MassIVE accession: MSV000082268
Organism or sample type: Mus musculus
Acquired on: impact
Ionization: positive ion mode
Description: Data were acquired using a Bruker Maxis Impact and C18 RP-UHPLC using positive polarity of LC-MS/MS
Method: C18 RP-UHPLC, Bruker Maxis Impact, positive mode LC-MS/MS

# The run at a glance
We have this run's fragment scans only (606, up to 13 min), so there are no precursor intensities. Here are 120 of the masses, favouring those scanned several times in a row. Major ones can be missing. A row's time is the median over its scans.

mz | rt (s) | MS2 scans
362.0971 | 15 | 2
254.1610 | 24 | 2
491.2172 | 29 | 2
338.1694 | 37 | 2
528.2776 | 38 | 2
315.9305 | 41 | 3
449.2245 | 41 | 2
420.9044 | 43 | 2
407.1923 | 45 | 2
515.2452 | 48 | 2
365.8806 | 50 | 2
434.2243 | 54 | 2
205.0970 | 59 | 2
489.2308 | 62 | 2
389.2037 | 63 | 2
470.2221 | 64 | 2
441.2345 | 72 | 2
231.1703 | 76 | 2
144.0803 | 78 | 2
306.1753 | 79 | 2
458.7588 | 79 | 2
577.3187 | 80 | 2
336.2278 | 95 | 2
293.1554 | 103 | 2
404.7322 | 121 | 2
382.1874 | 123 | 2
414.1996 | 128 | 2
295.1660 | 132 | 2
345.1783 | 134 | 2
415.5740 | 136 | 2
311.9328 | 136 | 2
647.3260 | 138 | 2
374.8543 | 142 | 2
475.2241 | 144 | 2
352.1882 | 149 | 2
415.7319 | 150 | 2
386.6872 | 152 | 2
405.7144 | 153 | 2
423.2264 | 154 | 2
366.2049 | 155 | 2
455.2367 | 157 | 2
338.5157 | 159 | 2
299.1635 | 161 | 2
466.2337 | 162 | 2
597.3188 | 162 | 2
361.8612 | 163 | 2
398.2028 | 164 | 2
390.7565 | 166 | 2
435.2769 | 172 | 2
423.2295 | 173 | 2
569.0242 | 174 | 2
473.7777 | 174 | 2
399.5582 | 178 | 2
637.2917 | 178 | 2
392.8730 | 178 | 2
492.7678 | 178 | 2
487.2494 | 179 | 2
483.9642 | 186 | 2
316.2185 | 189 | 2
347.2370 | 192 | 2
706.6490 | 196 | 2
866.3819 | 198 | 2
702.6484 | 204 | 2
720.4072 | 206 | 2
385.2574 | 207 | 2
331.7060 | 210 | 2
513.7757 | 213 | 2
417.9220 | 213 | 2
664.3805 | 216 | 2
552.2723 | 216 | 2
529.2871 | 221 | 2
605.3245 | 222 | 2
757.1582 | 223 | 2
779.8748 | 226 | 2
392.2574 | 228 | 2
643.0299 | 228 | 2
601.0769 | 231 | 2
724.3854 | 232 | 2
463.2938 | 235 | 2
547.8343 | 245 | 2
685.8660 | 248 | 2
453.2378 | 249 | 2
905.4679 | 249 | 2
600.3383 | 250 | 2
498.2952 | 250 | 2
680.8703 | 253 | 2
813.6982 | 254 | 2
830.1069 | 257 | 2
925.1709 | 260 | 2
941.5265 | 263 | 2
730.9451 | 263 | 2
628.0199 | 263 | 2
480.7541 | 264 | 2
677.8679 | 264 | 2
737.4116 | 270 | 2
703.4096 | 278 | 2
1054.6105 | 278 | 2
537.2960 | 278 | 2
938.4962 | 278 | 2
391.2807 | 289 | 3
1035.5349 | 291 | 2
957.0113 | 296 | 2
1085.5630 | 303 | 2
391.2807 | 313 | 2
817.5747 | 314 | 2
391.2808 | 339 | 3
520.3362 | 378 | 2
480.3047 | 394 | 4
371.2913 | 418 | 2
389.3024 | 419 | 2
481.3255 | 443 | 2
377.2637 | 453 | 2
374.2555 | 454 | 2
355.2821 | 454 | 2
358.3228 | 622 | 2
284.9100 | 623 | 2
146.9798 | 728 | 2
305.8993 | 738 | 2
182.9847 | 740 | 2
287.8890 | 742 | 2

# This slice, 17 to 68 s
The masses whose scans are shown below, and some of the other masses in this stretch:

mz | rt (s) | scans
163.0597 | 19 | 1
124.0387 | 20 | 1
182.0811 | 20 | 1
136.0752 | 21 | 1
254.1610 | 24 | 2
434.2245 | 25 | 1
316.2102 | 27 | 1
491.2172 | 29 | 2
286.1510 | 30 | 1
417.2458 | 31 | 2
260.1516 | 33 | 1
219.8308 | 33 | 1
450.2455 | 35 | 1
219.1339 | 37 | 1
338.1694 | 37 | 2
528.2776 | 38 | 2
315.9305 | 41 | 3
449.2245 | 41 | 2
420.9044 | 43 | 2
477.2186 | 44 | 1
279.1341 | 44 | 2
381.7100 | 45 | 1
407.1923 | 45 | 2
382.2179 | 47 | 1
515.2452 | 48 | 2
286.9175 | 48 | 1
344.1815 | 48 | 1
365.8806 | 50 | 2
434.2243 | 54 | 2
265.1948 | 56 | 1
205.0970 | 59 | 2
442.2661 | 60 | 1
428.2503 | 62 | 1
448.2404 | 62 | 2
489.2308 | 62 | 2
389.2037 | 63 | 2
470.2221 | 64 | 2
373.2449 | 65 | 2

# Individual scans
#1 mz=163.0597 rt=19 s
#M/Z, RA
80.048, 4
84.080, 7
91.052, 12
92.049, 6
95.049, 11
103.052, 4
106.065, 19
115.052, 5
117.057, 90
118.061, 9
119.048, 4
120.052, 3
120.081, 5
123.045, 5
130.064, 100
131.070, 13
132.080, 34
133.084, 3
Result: Composition C6H11O5+; not identified further. Some main peaks are unassigned, so the spectrum may be mixed.

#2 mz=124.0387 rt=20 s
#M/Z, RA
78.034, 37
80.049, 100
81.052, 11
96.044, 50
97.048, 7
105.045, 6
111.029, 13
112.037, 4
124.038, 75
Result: [M+H]+ of C6H5NO2, probably nicotinic acid, O=C(O)c1cccnc1. Likely class: Pyridines and derivatives.
Peak assignments: 78.034 = C5H4N+ (CH2O2 lost); 80.049 = C5H6N+ (CO2 lost); 96.044 = C5H6NO+ (CO lost); 124.038 = C6H6NO2+ precursor
Ranked candidates for C6H5NO2 [M+H]+: nicotinic acid, O=C(O)c1cccnc1 0.87; other 0.13

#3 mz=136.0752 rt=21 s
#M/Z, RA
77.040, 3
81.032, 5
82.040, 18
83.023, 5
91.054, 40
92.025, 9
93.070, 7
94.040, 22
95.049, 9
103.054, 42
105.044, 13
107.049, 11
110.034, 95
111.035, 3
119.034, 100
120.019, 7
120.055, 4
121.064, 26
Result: Tentative composition C8H10NO+. A better scan would help confirm this. Some main peaks are unassigned, so the spectrum may be mixed.

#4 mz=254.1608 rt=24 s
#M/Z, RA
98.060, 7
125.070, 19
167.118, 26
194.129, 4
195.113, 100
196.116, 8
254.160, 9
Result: Composition C11H20N5O2+; not identified further. A better scan would help confirm this.

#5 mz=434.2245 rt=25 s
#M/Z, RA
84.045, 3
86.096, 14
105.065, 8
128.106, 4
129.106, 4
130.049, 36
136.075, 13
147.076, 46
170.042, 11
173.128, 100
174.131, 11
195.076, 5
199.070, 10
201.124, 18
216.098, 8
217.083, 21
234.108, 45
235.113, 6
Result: Likely formula C17H31N5O8 ([M+H]+, ion C17H32N5O8+). Likely class: Polypeptides.
Peak assignments: 86.096 = C5H12N+; 105.065 = C3H9N2O2+; 128.106 = C7H14NO+; 130.049 = C5H8NO3+; 136.075 = C8H10NO+; 147.076 = C5H11N2O3+; 170.042 = C7H8NO4+; 199.070 = C8H11N2O4+; 201.124 = C14H17O+
Ranked candidates for C17H31N5O8 [M+H]+: CCC(C)C(NC(=O)C(N)CO)C(=O)NC(CO)C(=O)NC(CCC(N)=O)C(=O)O (in silico) 0.08; CC(C)CC(NC(=O)C(N)CO)C(=O)NC(CO)C(=O)NC(CCC(N)=O)C(=O)O (in silico) 0.07; other 0.85

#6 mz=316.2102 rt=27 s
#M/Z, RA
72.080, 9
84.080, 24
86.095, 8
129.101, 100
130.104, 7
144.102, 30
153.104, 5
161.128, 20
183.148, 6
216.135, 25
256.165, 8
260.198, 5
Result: Tentative composition C16H30NO5+. This spectrum alone may not be enough to confirm it. Some main peaks are unassigned, so the spectrum may be mixed.

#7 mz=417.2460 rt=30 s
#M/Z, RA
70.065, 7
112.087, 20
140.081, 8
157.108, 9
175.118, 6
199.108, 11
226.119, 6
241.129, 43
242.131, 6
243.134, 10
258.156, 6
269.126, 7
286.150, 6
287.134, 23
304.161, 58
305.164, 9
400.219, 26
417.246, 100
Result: Neutral losses: NH3 to 400.219. Candidate ion formulas, none certain: C22H33N4O4+ 0.68. Assuming C22H33N4O4+: assigned ions: 400.219 C22H30N3O4+, 304.161 C16H22N3O3+, 287.134 C16H19N2O3+, 286.150 C16H20N3O2+, 269.126 C16H17N2O2+, 258.156 C15H20N3O+, 175.118 C6H15N4O2+, 140.081 C6H10N3O+, 112.087 C5H10N3+, 70.065 C4H8N+.

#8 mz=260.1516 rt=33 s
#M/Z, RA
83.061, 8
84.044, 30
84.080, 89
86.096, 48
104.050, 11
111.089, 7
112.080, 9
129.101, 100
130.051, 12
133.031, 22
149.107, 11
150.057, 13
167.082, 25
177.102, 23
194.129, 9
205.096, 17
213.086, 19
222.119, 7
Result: By mass alone: 86.096 C5H12N+, 84.080 C5H10N+, 84.044 C4H6NO+.

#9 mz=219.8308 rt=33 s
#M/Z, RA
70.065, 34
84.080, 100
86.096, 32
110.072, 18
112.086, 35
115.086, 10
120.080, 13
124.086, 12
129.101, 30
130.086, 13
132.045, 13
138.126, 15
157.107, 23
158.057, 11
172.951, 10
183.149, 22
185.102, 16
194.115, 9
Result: No annotation.

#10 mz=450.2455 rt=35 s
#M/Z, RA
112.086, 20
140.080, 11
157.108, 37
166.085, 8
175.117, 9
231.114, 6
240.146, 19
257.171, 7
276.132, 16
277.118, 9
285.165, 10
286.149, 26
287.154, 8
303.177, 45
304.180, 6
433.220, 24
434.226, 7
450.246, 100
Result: [M+H]+ of C20H31N7O5; probably Arg-Gln-Phe, NC(=O)CCC(NC(=O)C(N)CCCN=C(N)N)C(=O)NC(Cc1ccccc1)C(=O)O or a near isomer. Likely class: Polypeptides.
Peak assignments: 112.086 = C5H10N3+; 140.080 = C6H10N3O+; 166.085 = C9H12NO2+; 175.117 = C6H15N4O2+; 240.146 = C15H18N3+; 276.132 = C14H18N3O3+; 286.149 = C11H20N5O4+; 450.246 = C20H32N7O5+ precursor

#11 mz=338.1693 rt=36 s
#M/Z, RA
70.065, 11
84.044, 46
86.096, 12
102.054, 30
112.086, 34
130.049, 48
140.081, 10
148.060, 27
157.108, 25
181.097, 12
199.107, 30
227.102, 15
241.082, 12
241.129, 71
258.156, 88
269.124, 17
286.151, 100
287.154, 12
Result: By mass alone: 130.049 C5H8NO3+, 102.054 C4H8NO2+, 86.096 C5H12N+, 84.044 C4H6NO+, 70.065 C4H8N+. Candidate ion formulas, none certain: C16H24N3O5+ 0.21.

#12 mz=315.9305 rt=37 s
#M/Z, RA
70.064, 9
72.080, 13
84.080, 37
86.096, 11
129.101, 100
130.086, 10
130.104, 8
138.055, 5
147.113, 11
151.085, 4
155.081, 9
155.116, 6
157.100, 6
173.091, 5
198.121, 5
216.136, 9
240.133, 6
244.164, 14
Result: By mass alone: 86.096 C5H12N+, 84.080 C5H10N+, 72.080 C4H10N+, 70.064 C4H8N+.

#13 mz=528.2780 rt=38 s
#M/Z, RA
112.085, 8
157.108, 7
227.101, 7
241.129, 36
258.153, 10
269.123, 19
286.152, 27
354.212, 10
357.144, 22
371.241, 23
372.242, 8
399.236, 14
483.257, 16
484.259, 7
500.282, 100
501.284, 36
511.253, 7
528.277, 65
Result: Neutral losses: CO to 500.282, CH3NO to 483.257, C5H7NO3 to 399.236.

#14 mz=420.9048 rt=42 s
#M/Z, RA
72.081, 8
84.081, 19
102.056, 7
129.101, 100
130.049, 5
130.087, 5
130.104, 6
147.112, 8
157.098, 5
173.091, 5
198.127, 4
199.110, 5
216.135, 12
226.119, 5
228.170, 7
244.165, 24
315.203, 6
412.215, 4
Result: By mass alone: 84.081 C5H10N+, 72.081 C4H10N+.

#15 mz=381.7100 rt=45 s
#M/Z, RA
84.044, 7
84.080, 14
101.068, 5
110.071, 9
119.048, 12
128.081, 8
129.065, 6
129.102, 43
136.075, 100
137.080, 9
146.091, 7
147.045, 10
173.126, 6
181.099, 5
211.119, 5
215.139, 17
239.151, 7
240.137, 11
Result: By mass alone: 84.080 C5H10N+, 84.044 C4H6NO+.

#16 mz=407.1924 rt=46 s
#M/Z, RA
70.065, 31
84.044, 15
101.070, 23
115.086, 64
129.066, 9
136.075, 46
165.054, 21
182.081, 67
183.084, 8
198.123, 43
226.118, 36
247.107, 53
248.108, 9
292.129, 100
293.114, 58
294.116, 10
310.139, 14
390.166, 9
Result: [M+H]+ of C19H26N4O6; probably Pro-Gln-Tyr, NC(=O)CCC(NC(=O)C1CCCN1)C(=O)NC(Cc1ccc(O)cc1)C(=O)O or a near isomer. Likely class: Polypeptides.
Peak assignments: 70.065 = C4H8N+; 84.044 = C4H6NO+; 101.070 = C4H9N2O+; 115.086 = C5H11N2O+; 129.066 = C5H9N2O2+; 136.075 = C8H10NO+; 165.054 = C9H9O3+; 182.081 = C9H12NO3+; 247.107 = C13H15N2O3+

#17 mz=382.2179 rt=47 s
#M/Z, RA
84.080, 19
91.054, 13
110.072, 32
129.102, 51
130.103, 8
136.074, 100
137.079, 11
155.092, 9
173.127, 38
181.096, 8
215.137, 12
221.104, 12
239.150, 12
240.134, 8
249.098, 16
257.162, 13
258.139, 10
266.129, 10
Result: By mass alone: 91.054 C7H7+, 84.080 C5H10N+.

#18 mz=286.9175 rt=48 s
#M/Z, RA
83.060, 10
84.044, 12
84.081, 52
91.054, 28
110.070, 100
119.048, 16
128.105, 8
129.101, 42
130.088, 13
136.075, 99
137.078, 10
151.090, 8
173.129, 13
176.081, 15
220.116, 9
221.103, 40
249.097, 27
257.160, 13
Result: By mass alone: 84.081 C5H10N+, 84.044 C4H6NO+, 83.060 C4H7N2+.

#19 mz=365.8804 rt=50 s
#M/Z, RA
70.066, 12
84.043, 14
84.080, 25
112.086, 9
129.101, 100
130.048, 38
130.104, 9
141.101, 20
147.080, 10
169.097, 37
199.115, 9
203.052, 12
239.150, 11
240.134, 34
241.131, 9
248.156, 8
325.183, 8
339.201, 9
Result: By mass alone: 130.048 C5H8NO3+, 84.080 C5H10N+, 70.066 C4H8N+.

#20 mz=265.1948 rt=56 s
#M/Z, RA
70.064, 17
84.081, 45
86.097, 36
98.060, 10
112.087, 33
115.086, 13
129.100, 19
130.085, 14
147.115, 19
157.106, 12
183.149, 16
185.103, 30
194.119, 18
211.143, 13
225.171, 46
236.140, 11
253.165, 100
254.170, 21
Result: No annotation.

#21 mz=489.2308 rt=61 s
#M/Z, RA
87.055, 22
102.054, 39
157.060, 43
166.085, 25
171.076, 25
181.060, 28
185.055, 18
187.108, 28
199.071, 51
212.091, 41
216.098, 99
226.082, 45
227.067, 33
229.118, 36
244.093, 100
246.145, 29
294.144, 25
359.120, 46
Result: [M+H]+ of C19H32N6O9; a weak lead is CCC(C)C(NC(=O)C(CC(N)=O)NC(=O)C(CCC(=O)O)NC(=O)C(N)CC(N)=O)C(=O)O or something close to it.
Peak assignments: 87.055 = C3H7N2O+; 102.054 = C4H8NO2+; 157.060 = C6H9N2O3+; 166.085 = C9H12NO2+; 171.076 = C7H11N2O3+; 181.060 = C8H9N2O3+
Ranked candidates for C19H32N6O9 [M+H]+: CCC(C)C(NC(=O)C(CC(N)=O)NC(=O)C(CCC(=O)O)NC(=O)C(N)CC(N)=O)C(=O)O 0.25; CC(C)CC(NC(=O)C(CC(N)=O)NC(=O)C(CCC(=O)O)NC(=O)C(N)CC(N)=O)C(=O)O (in silico) 0.08; other 0.67

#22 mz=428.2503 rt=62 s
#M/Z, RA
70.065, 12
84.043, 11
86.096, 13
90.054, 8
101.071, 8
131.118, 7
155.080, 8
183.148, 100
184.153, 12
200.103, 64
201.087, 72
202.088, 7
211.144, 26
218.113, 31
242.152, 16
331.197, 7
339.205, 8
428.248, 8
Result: [M+H]+ of C19H33N5O6; a weak lead is CC(C)CC(NC(=O)C1CCCN1)C(=O)NC(CCC(N)=O)C(=O)NC(C)C(=O)O or something close to it. Likely class: Polypeptides.
Peak assignments: 70.065 = C4H8N+; 84.043 = C4H6NO+; 86.096 = C5H12N+; 90.054 = C3H8NO2+; 155.080 = C7H11N2O2+; 183.148 = C10H19N2O+; 201.087 = C8H13N2O4+; 211.144 = C11H19N2O2+; 242.152 = C16H20NO+; 428.248 = C19H34N5O6+ precursor
Ranked candidates for C19H33N5O6 [M+H]+: CC(C)CC(NC(=O)C1CCCN1)C(=O)NC(CCC(N)=O)C(=O)NC(C)C(=O)O 0.32; CCC(C)C(NC(=O)C1CCCN1)C(=O)NC(CCC(N)=O)C(=O)NC(C)C(=O)O 0.25; other 0.43

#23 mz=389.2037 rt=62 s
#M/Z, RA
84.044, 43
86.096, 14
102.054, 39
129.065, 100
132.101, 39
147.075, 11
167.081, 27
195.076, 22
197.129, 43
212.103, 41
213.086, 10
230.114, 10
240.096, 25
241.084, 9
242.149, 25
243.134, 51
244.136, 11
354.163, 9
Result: [M+H]+ of C16H28N4O7; a weak lead is Glu-Gln-Leu, CC(C)CC(NC(=O)C(CCC(N)=O)NC(=O)C(N)CCC(=O)O)C(=O)O or something close to it. Likely class: Carboxylic acids and derivatives.
Peak assignments: 84.044 = C4H6NO+; 86.096 = C5H12N+; 102.054 = C4H8NO2+; 129.065 = C5H9N2O2+; 132.101 = C6H14NO2+; 147.075 = C5H11N2O3+; 167.081 = C8H11N2O2+; 195.076 = C9H11N2O3+; 213.086 = C9H13N2O4+; 240.096 = C10H14N3O4+; 354.163 = C16H24N3O6+ (H2O + NH3 lost)
Ranked candidates for C16H28N4O7 [M+H]+: Glu-Gln-Leu, CC(C)CC(NC(=O)C(CCC(N)=O)NC(=O)C(N)CCC(=O)O)C(=O)O 0.24; Glu-Gln-Ile, CCC(C)C(NC(=O)C(CCC(N)=O)NC(=O)C(N)CCC(=O)O)C(=O)O 0.06; Gln-Glu-Leu, CC(C)CC(NC(=O)C(CCC(=O)O)NC(=O)C(N)CCC(N)=O)C(=O)O 0.03; other 0.67

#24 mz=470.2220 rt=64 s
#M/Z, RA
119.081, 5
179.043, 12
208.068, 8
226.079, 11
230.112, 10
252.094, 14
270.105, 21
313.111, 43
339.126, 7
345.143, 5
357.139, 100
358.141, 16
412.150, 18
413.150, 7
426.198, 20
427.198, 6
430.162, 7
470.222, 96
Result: Tentative composition C18H33N5NaO8+. This ion alone may not settle the call.
Peak assignments: 179.043 = C8H7N2O3+; 470.222 = C18H33N5NaO8+ precursor

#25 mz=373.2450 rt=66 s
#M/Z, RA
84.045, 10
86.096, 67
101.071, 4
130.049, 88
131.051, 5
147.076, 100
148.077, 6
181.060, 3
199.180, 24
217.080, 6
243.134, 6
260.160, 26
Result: Likely formula C17H32N4O5 ([M+H]+, ion C17H33N4O5+). Likely class: Polypeptides.
Peak assignments: 84.045 = C4H6NO+; 86.096 = C5H12N+; 101.071 = C4H9N2O+; 130.049 = C5H8NO3+; 147.076 = C5H11N2O3+; 199.180 = C11H23N2O+; 217.080 = C8H13N2O5+
Ranked candidates for C17H32N4O5 [M+H]+: Leu-Leu-Gln, CC(C)CC(N)C(=O)NC(CC(C)C)C(=O)NC(CCC(N)=O)C(=O)O 0.12; Ile-Ile-Gln, CCC(C)C(N)C(=O)NC(C(=O)NC(CCC(N)=O)C(=O)O)C(C)CC 0.09; Leu-Ile-Gln, CCC(C)C(NC(=O)C(N)CC(C)C)C(=O)NC(CCC(N)=O)C(=O)O 0.08; Ile-Leu-Gln, CCC(C)C(N)C(=O)NC(CC(C)C)C(=O)NC(CCC(N)=O)C(=O)O 0.07; other 0.64

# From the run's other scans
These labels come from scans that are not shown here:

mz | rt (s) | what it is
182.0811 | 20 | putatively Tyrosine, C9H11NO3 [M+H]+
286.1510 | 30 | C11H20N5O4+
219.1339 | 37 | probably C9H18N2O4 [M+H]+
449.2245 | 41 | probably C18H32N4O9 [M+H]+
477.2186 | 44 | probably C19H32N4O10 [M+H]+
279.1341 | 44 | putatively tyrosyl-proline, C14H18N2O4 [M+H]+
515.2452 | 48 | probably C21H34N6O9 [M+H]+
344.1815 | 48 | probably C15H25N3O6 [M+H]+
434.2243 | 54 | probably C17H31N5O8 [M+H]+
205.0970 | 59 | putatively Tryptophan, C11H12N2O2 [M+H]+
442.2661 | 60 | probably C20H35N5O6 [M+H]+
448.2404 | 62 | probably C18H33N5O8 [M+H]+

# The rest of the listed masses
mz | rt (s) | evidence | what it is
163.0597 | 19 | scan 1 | probably C6H11O5+ (the spectrum may be mixed)
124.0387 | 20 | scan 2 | likely nicotinic acid, C6H5NO2 [M+H]+
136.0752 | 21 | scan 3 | tentatively C8H10NO+ (the spectrum may be mixed)
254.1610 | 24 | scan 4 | probably C11H20N5O2+
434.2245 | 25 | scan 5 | probably C17H31N5O8 [M+H]+
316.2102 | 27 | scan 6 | tentatively C16H30NO5+ (the spectrum may be mixed)
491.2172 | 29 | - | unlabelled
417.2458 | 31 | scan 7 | unlabelled
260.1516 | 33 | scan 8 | unlabelled
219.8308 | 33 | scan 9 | unlabelled
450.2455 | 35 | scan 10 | likely Arg-Gln-Phe or an isomer, C20H31N7O5 [M+H]+
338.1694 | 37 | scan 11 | unlabelled
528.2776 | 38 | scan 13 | unlabelled
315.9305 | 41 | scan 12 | unlabelled
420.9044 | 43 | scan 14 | unlabelled
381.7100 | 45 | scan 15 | unlabelled
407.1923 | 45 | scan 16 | likely Pro-Gln-Tyr or an isomer, C19H26N4O6 [M+H]+
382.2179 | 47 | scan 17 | unlabelled
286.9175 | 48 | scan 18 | unlabelled
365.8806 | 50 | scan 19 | unlabelled
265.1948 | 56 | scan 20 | unlabelled
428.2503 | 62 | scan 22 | tentatively CC(C)CC(NC(=O)C1CCCN1)C(=O)NC(CCC(N)=O)C(=O)NC(C)C(=O)O or an isomer, C19H33N5O6 [M+H]+
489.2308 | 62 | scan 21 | tentatively CCC(C)C(NC(=O)C(CC(N)=O)NC(=O)C(CCC(=O)O)NC(=O)C(N)CC(N)=O)C(=O)O or an isomer, C19H32N6O9 [M+H]+
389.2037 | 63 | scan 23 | tentatively Glu-Gln-Leu or an isomer, C16H28N4O7 [M+H]+
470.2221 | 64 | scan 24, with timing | probably [M+Na]+ of the molecule that gives 448.2404 (C18H33N5O8)
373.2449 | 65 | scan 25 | probably C17H32N4O5 [M+H]+

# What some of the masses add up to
- At 62 s, 2 masses probably come from one molecule, C18H33N5O8: 448.2404 [M+H]+ and 470.2221 [M+Na]+.